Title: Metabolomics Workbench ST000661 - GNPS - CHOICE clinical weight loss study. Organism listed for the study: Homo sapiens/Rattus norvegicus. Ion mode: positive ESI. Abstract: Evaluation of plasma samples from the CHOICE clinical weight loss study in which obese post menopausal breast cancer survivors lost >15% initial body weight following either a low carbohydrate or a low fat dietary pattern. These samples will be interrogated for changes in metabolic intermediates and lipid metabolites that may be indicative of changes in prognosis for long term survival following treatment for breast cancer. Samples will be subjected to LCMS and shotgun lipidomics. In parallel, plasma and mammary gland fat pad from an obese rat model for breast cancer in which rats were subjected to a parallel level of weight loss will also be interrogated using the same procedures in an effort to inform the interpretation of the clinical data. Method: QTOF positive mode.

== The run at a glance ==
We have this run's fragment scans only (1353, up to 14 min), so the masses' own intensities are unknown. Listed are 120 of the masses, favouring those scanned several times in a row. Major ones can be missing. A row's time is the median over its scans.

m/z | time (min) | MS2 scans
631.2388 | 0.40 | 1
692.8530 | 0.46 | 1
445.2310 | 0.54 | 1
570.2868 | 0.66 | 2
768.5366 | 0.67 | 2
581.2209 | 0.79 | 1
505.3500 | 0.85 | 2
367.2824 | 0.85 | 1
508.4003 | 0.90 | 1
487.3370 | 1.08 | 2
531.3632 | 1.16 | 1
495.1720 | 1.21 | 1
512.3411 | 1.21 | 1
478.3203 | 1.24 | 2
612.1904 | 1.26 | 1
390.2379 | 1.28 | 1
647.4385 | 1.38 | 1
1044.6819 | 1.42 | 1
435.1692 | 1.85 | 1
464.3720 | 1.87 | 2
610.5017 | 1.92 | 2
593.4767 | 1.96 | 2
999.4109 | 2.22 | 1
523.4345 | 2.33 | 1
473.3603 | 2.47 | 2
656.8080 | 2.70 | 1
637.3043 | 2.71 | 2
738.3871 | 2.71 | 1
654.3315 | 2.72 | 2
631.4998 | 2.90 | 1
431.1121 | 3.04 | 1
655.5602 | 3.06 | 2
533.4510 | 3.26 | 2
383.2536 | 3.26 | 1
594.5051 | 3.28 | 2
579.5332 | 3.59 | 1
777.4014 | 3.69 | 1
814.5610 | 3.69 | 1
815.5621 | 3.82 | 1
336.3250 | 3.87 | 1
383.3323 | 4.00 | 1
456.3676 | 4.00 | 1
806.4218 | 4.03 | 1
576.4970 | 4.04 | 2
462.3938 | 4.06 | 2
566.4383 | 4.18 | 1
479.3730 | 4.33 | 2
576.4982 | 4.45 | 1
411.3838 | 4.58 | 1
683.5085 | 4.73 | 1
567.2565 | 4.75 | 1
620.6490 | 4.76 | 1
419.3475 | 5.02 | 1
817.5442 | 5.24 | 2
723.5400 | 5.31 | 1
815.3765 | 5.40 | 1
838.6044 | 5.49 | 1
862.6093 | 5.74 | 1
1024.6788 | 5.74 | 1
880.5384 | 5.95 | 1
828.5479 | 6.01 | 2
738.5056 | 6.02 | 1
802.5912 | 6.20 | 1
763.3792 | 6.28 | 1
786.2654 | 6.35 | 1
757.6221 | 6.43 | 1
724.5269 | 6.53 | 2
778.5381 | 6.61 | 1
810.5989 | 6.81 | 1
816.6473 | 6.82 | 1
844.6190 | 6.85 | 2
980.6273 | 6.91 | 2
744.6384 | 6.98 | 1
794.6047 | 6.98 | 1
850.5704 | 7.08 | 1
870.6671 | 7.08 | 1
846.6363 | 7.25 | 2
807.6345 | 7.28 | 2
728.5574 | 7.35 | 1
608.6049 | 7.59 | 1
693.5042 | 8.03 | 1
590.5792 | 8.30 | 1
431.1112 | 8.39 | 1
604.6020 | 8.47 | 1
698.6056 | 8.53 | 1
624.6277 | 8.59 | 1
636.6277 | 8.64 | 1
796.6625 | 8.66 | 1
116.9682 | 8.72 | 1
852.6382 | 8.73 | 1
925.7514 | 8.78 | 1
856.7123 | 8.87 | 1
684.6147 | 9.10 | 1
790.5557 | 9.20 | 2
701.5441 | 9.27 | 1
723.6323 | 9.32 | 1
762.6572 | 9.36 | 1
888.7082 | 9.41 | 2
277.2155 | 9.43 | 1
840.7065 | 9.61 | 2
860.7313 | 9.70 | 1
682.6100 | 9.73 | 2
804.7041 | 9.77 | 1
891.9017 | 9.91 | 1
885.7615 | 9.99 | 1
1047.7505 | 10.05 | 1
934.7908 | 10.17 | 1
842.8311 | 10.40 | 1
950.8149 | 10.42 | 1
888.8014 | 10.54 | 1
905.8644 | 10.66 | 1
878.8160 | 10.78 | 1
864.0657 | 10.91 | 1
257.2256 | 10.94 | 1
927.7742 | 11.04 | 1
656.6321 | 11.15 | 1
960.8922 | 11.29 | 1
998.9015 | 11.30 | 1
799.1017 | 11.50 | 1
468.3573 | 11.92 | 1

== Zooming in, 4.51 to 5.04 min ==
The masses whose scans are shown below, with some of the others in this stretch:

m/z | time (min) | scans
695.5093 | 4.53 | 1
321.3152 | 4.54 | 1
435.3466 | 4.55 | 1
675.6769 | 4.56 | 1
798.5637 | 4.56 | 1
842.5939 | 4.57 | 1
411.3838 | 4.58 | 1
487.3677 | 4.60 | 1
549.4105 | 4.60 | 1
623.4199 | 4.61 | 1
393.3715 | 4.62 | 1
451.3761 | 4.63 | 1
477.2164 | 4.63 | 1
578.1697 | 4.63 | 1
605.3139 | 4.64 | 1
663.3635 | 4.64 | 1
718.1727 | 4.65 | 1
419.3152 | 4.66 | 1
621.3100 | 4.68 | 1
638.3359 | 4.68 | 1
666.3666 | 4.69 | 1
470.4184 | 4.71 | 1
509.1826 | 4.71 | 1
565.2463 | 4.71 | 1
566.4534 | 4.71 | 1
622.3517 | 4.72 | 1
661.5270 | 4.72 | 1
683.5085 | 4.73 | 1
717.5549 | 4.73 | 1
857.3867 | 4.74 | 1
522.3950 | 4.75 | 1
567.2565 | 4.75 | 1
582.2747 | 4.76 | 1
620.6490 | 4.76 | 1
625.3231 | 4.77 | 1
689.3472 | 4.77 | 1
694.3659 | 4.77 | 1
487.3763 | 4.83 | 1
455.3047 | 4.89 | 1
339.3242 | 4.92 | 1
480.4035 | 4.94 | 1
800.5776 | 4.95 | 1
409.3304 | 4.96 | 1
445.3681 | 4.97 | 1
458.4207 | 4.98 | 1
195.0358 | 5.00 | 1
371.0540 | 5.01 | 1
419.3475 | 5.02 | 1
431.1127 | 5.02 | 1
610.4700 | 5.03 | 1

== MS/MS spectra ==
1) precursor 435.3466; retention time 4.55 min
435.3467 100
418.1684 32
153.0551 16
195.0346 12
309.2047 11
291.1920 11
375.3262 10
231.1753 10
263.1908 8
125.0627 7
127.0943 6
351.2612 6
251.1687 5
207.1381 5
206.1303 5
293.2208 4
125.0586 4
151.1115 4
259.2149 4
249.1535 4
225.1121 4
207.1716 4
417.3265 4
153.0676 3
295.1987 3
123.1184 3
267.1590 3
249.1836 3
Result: Tentative composition C27H47O4+. A better scan would help confirm this.

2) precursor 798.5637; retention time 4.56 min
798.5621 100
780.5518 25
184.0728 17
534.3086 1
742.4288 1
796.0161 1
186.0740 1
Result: Probably PC 36:4;O, C44H80NO9P, as [M+H]+. A better scan would help confirm this. Confidence 0.71.
Annotated peaks: 184.0728 = C5H15NO4P+ | 780.5518 = C44H79NO8P+ | 798.5621 = C44H81NO9P+ (precursor)

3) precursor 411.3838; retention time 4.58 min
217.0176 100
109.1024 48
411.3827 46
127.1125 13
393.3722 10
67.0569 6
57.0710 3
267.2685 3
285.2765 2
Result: Tentative composition C26H51O3+.

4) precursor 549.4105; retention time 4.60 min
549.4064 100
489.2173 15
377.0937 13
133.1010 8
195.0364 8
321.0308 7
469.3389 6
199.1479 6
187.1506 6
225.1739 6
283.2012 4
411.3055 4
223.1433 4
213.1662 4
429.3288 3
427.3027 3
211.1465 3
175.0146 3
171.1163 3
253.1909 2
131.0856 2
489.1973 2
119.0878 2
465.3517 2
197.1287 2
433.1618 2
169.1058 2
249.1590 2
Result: Fragments with one fitting formula: 171.1163 C13H15+, 133.1010 C10H13+, 131.0856 C10H11+.

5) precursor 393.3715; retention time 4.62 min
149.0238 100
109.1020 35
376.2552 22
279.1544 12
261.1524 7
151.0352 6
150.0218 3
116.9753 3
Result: Tentative composition C26H49O2+. A better scan would help confirm this.

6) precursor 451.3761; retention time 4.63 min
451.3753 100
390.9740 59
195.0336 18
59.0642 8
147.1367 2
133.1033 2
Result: Tentative composition C26H52NaO4+. Another ion of the same compound would help confirm this.

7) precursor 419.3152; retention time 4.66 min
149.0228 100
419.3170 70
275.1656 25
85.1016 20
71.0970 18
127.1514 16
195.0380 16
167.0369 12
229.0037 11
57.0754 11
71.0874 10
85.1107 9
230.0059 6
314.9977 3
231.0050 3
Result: Likely formula C26H42O4 ([M+H]+, ion C26H43O4+). Confidence 0.79. Likely class: Benzene and substituted derivatives. A better scan would help confirm this.
Candidates for C26H42O4 [M+H]+, with the chance of each: Diisononyl phthalate, CC(C)CCCCCCOC(=O)c1ccccc1C(=O)OCCCCCCC(C)C 0.25 | Octyl decyl phthalate, CCCCCCCCCCOC(=O)c1ccccc1C(=O)OCCCCCCCC 0.03 | Dinonyl phthalate, CCCCCCCCCOC(=O)c1ccccc1C(=O)OCCCCCCCCC 0.03 | other 0.69
Annotated peaks: 85.1016 = C6H13+ | 149.0228 = C8H5O3+ | 275.1656 = C17H23O3+ | 419.3170 = C26H43O4+ (precursor)

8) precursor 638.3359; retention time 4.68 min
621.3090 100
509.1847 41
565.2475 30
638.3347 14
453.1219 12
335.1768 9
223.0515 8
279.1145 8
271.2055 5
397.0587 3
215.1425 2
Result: Tentative composition C33H54NO7P2+. Confidence 0.59.
Candidates for C33H50O7P2 [M+NH4]+, with the chance of each: CC(C)(C)c1ccc(OP2OCC3(CO2)COP(=O)(Oc2ccc(C(C)(C)C)cc2C(C)(C)C)OC3)c(C(C)(C)C)c1 0.39 | other 0.61
Annotated peaks: 223.0515 = C11H12O3P+ | 271.2055 = C19H27O+ | 279.1145 = C15H20O3P+ | 335.1768 = C19H28O3P+ | 453.1219 = C21H27O7P2+ | 509.1847 = C25H35O7P2+ | 565.2475 = C29H43O7P2+ | 621.3090 = C33H51O7P2+ | 638.3347 = C33H54NO7P2+ (precursor)

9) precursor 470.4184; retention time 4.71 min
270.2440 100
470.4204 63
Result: Likely formula C28H55NO4 ([M+H]+, ion C28H56NO4+). Confidence 0.91. Likely class: Fatty Acyls. A better scan would help confirm this.
Candidates for C28H55NO4 [M+H]+, with the chance of each: 2-[dodecanoyl(2-hydroxyethyl)amino]ethyl dodecanoate, CCCCCCCCCCCC(=O)OCCN(CCO)C(=O)CCCCCCCCCCC 0.38 | 2-(2-dodecanoyloxyethylamino)ethyl dodecanoate, CCCCCCCCCCCC(=O)OCCNCCOC(=O)CCCCCCCCCCC 0.07 | other 0.55
Annotated peaks: 270.2440 = C16H32NO2+ | 470.4204 = C28H56NO4+ (precursor)

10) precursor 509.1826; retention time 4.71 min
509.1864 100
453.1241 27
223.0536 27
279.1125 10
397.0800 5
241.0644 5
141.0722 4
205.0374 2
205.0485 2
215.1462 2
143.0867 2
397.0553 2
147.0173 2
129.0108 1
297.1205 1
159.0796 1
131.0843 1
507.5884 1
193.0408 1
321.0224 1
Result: Likely metal adduct ion. Confidence 0.66.

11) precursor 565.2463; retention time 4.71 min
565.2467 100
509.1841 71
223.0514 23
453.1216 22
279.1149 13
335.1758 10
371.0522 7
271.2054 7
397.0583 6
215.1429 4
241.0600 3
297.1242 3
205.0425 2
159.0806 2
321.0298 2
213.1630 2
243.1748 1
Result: Tentative composition C29H43O7P2+. Confidence 0.58.
Annotated peaks: 215.1429 = C15H19O+ | 223.0514 = C11H12O3P+ | 271.2054 = C19H27O+ | 279.1149 = C15H20O3P+ | 297.1242 = C15H22O4P+ | 453.1216 = C21H27O7P2+ | 509.1841 = C25H35O7P2+ | 565.2467 = C29H43O7P2+ (precursor)

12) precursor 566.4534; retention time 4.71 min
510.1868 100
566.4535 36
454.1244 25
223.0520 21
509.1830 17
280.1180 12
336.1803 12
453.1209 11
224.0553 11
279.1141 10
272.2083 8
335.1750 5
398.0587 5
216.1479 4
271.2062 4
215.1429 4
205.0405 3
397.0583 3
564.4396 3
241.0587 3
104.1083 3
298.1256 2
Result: Tentative composition C30H65NO6P+.

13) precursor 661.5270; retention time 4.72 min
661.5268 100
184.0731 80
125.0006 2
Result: [M+H]+ of SM 31:1;O2, C36H73N2O6P (rule-based lipid annotation).
Annotated peaks: 184.0731 = C5H15NO4P+ | 661.5268 = C36H74N2O6P+ (precursor)

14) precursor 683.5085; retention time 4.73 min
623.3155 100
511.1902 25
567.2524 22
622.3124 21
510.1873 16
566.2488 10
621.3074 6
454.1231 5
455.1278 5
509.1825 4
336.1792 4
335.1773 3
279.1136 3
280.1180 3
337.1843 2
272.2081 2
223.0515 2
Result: Comes out with scan 13, and together they fit one molecule, C36H73N2O6P, as [M+H]+ there and [M+Na]+ here. That would make the ion C36H73N2NaO6P+.

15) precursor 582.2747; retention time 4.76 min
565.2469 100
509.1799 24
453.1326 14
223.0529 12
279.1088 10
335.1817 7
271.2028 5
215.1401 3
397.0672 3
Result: Tentative composition C29H46NO7P2+. Confidence 0.59.
Annotated peaks: 223.0529 = C11H12O3P+ | 565.2469 = C29H43O7P2+

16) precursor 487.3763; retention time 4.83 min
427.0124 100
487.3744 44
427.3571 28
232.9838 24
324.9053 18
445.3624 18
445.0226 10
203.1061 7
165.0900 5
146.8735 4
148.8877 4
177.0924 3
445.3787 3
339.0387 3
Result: The ion is C31H51O4+. A better scan would help confirm this. Some main peaks are unassigned, so the spectrum may be mixed.

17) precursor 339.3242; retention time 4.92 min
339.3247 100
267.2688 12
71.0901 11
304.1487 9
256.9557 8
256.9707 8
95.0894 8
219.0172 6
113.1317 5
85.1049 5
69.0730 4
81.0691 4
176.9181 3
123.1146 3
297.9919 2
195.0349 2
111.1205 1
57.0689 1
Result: Tentative composition C22H43O2+.

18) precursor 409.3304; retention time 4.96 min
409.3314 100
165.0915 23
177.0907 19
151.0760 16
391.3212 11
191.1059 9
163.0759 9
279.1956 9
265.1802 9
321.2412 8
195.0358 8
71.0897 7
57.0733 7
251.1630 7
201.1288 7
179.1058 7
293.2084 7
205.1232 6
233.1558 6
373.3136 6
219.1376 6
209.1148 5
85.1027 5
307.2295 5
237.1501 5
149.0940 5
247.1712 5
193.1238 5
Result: Tentative composition C25H45O4+. A better scan would help confirm this. Confidence 0.70.
Annotated peaks: 151.0760 = C9H11O2+ | 163.0759 = C10H11O2+ | 165.0915 = C10H13O2+ | 177.0907 = C11H13O2+ | 191.1059 = C12H15O2+ | 205.1232 = C13H17O2+ | 219.1376 = C14H19O2+ | 265.1802 = C16H25O3+ | 279.1956 = C17H27O3+ | 321.2412 = C20H33O3+ | 391.3212 = C25H43O3+ | 409.3314 = C25H45O4+ (precursor)

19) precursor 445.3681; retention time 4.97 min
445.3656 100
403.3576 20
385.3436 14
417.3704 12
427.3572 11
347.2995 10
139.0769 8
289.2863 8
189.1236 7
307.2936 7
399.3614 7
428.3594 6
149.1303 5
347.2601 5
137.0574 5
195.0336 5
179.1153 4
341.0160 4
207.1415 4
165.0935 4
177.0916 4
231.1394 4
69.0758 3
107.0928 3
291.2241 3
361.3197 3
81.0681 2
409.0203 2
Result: Tentative composition C29H49O3+. A better scan would help confirm this.

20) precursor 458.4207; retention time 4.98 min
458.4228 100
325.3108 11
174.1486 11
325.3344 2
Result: Likely formula C27H55NO4 ([M+H]+, ion C27H56NO4+). Confidence 0.84. Likely class: Fatty Acyls. A better scan would help confirm this.
Annotated peaks: 174.1486 = C9H20NO2+ | 325.3108 = C21H41O2+ | 458.4228 = C27H56NO4+ (precursor)

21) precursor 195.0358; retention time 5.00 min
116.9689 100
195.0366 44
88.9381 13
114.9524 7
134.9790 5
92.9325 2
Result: Likely inorganic or metal-containing ion. Confidence 0.80.

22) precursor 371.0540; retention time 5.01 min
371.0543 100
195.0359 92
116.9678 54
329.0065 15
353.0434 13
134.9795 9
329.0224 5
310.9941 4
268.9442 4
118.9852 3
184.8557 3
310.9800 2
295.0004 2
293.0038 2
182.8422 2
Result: Likely metal adduct ion. Confidence 0.78.

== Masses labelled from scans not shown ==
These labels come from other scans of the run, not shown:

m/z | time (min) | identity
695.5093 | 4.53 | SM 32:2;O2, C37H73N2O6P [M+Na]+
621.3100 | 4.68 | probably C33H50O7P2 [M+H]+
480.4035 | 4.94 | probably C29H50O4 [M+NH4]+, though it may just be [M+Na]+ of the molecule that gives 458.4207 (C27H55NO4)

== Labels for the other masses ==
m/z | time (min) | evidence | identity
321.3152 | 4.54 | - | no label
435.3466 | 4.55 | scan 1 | tentatively C27H47O4+
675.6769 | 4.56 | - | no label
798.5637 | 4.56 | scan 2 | likely PC 36:4;O, C44H80NO9P [M+H]+
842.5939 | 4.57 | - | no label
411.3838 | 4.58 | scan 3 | tentatively C26H51O3+
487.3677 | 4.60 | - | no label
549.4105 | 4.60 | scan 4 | no label
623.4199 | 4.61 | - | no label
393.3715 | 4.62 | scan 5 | tentatively C26H49O2+
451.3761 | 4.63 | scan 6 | tentatively C26H52NaO4+
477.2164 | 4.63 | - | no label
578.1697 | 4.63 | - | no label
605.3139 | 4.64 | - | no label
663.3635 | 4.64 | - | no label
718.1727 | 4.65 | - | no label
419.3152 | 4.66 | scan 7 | probably C26H42O4 [M+H]+
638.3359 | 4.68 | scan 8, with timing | probably [M+NH4]+ of the molecule that gives 621.3100 (C33H50O7P2)
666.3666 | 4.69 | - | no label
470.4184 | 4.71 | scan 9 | probably C28H55NO4 [M+H]+
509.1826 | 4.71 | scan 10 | probably a metal adduct ion
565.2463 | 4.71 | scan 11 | tentatively C29H43O7P2+
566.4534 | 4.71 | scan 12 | tentatively C30H65NO6P+
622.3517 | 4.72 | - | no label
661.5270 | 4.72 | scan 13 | SM 31:1;O2, C36H73N2O6P [M+H]+
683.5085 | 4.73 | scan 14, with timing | probably [M+Na]+ of the molecule that gives 661.5270 (SM 31:1;O2)
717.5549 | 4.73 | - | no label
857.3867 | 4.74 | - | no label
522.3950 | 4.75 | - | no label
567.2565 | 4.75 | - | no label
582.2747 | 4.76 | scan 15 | tentatively C29H46NO7P2+
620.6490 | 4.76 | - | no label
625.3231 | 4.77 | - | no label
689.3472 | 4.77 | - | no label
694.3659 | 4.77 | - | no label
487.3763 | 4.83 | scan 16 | probably C31H51O4+ (the spectrum may be mixed)
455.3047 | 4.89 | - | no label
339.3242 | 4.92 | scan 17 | tentatively C22H43O2+
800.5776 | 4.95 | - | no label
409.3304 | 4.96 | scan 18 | tentatively C25H45O4+
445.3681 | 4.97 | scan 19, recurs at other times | tentatively C29H49O3+ (perhaps background, or a peak's tail)
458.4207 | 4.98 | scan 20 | probably C27H55NO4 [M+H]+
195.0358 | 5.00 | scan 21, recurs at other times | probably an inorganic or metal-containing ion (perhaps background, or a peak's tail)
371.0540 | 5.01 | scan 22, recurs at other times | probably a metal adduct ion (perhaps background, or a peak's tail)
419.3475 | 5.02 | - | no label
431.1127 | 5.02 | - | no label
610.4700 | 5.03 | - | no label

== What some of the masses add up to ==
- At 4.68 min, 2 masses probably come from one molecule, C33H50O7P2: 621.3100 [M+H]+ and 638.3359 [M+NH4]+.
- At 4.72 min, 2 masses probably come from one molecule, SM 31:1;O2 (C36H73N2O6P): 661.5270 [M+H]+ and 683.5085 [M+Na]+.